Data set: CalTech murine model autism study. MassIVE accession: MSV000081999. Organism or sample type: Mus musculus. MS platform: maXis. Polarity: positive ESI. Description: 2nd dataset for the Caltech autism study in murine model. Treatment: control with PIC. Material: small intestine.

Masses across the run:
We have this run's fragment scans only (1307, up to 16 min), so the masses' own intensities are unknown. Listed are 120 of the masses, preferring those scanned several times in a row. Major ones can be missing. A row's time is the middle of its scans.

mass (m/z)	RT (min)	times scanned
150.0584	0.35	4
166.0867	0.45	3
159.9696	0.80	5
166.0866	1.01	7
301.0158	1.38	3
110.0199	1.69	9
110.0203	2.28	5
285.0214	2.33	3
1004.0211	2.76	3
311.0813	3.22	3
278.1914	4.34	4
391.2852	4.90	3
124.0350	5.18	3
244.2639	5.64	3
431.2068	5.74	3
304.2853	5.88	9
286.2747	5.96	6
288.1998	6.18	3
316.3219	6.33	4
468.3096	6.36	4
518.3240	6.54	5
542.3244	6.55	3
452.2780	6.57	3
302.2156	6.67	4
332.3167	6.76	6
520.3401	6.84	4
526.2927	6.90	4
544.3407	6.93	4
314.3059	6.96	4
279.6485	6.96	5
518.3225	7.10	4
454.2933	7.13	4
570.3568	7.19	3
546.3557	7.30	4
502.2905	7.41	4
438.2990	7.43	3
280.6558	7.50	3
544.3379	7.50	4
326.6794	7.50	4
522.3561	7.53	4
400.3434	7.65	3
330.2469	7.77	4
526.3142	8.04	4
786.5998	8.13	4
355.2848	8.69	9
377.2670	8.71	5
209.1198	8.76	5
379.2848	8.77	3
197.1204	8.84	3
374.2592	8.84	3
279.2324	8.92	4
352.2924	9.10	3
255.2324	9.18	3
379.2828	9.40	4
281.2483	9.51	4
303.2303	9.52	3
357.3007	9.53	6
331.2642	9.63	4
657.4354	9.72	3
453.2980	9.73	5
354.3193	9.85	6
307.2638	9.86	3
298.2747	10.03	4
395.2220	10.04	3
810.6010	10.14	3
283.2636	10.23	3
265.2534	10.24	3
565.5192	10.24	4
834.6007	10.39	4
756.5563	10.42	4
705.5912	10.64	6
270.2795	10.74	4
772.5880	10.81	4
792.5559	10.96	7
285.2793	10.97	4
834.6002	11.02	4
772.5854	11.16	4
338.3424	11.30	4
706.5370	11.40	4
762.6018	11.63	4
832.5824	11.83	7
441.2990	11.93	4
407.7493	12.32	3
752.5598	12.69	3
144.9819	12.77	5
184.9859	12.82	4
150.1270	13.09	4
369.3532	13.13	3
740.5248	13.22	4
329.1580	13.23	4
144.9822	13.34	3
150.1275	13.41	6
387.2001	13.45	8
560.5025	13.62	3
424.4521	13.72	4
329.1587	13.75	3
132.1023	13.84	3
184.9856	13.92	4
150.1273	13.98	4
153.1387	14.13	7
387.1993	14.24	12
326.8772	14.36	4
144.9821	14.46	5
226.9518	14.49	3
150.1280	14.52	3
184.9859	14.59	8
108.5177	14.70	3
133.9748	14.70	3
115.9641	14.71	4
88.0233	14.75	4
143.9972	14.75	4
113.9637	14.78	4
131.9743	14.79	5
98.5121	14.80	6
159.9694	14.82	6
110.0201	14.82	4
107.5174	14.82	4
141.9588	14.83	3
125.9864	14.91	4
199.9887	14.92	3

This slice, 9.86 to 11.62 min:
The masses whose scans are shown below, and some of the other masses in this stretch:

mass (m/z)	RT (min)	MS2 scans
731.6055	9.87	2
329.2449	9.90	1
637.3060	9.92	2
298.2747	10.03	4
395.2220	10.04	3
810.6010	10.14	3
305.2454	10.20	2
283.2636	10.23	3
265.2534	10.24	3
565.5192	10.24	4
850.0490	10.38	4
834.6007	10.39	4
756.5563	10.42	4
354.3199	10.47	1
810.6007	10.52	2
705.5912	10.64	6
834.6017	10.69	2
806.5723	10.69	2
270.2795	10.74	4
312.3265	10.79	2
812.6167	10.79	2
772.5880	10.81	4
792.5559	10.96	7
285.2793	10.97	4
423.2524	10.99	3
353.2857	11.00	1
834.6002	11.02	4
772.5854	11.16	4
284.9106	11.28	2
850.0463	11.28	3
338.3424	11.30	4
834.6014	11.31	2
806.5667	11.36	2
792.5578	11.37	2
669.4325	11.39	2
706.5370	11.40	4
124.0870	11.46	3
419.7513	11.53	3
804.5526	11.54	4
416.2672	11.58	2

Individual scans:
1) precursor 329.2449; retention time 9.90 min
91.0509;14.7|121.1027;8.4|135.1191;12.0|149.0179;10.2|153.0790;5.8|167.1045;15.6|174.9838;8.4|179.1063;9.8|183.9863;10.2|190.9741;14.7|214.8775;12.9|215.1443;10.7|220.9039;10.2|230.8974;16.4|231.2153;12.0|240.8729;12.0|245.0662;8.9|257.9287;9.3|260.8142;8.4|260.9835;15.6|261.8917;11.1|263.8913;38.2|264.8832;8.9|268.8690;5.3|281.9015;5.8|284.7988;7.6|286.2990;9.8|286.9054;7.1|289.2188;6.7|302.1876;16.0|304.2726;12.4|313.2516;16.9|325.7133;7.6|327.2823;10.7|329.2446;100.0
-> The ion is C20H34NaO2+. This ion alone may not settle the call. Much of the strong signal is not assigned to this ion.

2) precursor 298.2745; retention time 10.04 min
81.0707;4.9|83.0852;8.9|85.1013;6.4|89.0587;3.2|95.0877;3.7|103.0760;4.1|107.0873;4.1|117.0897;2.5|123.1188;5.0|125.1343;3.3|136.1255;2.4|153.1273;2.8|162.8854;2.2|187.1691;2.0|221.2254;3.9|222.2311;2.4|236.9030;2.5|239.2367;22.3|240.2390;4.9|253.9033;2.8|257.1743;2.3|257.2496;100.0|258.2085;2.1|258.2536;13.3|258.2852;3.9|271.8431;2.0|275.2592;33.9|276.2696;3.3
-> Ion formula probably C18H36NO2+. A better scan would help confirm this.

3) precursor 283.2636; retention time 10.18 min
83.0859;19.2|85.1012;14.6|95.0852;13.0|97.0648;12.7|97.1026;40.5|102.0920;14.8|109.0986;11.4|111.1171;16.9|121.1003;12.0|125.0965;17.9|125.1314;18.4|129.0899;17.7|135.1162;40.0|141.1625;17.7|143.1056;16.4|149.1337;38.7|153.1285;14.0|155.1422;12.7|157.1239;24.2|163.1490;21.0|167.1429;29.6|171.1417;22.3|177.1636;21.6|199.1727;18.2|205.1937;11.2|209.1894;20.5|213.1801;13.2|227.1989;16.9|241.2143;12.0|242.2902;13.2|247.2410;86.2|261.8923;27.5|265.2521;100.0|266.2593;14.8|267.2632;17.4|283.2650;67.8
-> The ion is C18H35O2+.

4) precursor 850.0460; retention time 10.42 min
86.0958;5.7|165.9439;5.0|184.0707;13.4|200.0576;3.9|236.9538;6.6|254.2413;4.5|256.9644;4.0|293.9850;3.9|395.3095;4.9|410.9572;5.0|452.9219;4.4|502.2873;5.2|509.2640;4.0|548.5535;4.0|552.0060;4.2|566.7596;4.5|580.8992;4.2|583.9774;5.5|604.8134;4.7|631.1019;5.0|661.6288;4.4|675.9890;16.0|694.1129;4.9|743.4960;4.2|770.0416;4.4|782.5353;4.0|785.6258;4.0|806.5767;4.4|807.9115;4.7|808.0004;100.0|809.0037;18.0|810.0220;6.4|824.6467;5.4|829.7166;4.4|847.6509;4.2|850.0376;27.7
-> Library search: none. No confident formula. Losses from the precursor: C3H6 to 808.0004. Small ions: 86.0958 C5H12N+.

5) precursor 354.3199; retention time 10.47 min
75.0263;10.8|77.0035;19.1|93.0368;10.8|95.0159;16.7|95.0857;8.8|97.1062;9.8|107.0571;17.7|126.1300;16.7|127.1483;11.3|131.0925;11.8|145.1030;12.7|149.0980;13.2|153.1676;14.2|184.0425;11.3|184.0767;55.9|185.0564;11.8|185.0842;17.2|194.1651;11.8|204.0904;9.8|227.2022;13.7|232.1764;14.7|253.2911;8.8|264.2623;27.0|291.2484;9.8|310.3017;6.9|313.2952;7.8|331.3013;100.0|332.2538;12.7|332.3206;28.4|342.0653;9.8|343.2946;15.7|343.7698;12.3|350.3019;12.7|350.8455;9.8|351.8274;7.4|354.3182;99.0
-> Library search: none. No confident formula. Small ions: 127.1483 C9H19+, 95.0857 C7H11+.

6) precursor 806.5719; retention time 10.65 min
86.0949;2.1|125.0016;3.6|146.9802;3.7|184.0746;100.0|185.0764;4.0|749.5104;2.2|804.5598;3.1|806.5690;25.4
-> The ion is C46H81NO8P+. A better scan would help confirm this.

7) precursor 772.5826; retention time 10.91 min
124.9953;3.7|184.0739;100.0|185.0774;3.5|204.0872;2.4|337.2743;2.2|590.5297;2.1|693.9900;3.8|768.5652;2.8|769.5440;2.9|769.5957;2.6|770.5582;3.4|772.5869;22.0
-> The ion is C43H83NO8P+. Class: Glycerophospholipids. A better scan would help confirm this.
Peaks: 772.5869 = C43H83NO8P+ precursor; 184.0739 = C5H15NO4P+

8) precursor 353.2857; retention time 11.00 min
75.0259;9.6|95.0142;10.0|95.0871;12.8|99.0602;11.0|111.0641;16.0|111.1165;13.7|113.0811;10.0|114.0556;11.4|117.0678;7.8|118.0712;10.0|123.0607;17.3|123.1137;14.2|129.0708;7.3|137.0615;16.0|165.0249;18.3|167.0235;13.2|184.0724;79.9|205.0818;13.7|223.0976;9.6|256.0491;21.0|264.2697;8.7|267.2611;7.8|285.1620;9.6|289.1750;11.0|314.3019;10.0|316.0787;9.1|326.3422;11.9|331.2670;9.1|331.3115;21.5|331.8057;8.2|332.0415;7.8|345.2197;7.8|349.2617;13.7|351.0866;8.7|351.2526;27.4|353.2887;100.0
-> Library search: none. No confident formula. Small ions: 114.0556 C5H8NO2+, 111.1165 C8H15+.

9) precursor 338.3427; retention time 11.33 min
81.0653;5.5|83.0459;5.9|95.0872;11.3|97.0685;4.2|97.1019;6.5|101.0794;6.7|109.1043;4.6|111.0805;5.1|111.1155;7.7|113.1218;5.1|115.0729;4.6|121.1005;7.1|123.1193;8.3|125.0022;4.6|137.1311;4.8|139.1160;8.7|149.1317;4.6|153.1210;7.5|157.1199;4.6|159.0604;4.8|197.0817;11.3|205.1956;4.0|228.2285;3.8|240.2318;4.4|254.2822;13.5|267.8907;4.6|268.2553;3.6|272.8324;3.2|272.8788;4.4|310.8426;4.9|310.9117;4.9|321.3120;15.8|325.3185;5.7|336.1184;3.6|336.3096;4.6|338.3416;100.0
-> Ion formula probably C22H44NO+. A better scan would help confirm this.

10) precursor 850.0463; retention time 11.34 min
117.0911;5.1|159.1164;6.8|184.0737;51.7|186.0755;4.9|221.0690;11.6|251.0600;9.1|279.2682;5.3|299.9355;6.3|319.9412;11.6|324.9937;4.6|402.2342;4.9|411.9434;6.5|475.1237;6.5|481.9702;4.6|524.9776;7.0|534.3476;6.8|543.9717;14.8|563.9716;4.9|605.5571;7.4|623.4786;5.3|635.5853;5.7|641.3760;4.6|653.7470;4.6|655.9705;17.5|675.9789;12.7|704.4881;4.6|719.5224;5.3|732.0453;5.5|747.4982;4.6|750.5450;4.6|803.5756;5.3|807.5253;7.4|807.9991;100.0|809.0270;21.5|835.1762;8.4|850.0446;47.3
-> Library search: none. No confident formula. Losses from the precursor: C3H6 to 807.9991. Small ions: 159.1164 C12H15+, 117.0911 C6H13O2+.

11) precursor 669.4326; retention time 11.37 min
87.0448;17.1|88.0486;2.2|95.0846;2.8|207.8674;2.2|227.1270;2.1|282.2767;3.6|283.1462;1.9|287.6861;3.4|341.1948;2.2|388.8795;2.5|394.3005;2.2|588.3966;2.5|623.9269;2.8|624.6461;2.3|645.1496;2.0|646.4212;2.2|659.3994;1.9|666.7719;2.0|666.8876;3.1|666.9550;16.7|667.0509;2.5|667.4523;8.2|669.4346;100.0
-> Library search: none. No confident formula. Small ions: 95.0846 C7H11+, 87.0448 C4H7O2+.

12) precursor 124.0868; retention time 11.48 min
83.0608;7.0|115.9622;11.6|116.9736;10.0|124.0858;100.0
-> Ion formula probably C6H10N3+. A better scan would help confirm this.

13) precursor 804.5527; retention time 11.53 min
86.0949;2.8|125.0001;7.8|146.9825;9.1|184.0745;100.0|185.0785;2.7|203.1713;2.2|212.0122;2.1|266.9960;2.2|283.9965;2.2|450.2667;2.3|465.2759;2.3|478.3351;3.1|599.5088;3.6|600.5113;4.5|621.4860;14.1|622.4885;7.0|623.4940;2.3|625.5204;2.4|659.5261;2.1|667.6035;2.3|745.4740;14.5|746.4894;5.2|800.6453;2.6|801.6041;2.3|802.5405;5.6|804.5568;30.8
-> The ion is C46H79NO8P+.

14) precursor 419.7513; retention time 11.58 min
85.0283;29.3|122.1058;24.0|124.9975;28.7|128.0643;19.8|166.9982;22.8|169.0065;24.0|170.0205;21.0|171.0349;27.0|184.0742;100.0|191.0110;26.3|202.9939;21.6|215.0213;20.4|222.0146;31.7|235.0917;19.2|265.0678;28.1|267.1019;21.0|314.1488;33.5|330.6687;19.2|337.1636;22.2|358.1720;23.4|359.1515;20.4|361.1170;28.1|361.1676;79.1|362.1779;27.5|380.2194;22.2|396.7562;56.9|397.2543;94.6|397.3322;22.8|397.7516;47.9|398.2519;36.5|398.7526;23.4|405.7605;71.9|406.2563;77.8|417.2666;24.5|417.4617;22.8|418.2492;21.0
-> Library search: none. No confident formula. Small ions: 85.0283 C4H5O2+.

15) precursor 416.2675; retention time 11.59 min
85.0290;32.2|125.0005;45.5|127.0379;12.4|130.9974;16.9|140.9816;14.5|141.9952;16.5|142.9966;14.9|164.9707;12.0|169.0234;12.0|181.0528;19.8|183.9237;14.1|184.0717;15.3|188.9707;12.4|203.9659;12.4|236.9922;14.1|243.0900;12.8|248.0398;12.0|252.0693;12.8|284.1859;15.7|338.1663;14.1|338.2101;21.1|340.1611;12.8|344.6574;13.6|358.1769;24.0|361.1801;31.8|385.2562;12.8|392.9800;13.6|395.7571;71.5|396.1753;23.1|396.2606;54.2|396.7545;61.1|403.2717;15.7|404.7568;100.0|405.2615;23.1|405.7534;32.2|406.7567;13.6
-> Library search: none. No confident formula. Losses from the precursor: HF to 396.2606. Small ions: 85.0290 C4H5O2+.

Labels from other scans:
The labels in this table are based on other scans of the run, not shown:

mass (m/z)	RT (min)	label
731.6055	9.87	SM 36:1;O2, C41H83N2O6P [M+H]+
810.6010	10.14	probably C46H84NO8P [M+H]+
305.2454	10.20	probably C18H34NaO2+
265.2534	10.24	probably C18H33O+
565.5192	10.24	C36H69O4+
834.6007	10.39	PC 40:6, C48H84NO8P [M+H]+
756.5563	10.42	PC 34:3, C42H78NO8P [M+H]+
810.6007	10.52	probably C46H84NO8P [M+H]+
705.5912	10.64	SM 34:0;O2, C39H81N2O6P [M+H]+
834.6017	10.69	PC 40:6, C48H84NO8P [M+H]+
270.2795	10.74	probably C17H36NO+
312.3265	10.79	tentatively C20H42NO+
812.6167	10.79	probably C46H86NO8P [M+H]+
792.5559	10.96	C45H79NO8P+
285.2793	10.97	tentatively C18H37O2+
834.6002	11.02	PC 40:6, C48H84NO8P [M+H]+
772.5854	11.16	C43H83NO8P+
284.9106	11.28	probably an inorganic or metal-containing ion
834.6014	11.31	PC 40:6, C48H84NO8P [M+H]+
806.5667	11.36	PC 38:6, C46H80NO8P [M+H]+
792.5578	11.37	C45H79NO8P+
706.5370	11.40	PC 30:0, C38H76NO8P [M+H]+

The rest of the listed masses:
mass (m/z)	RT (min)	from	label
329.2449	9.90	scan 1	probably C20H34NaO2+ (the spectrum may be mixed)
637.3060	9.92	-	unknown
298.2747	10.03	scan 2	tentatively C18H36NO2+
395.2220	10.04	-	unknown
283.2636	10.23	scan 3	probably C18H35O2+
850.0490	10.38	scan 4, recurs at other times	unknown (perhaps background, or a peak's tail)
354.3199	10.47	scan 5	unknown
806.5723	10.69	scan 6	probably C46H81NO8P+
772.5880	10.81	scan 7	probably C43H83NO8P+
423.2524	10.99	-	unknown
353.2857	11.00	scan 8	unknown
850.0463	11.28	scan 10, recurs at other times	unknown (perhaps background, or a peak's tail)
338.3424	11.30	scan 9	tentatively C22H44NO+
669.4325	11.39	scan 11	unknown
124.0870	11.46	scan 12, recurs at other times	tentatively C6H10N3+ (perhaps background, or a peak's tail)
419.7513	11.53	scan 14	unknown
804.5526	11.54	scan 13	probably C46H79NO8P+
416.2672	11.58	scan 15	unknown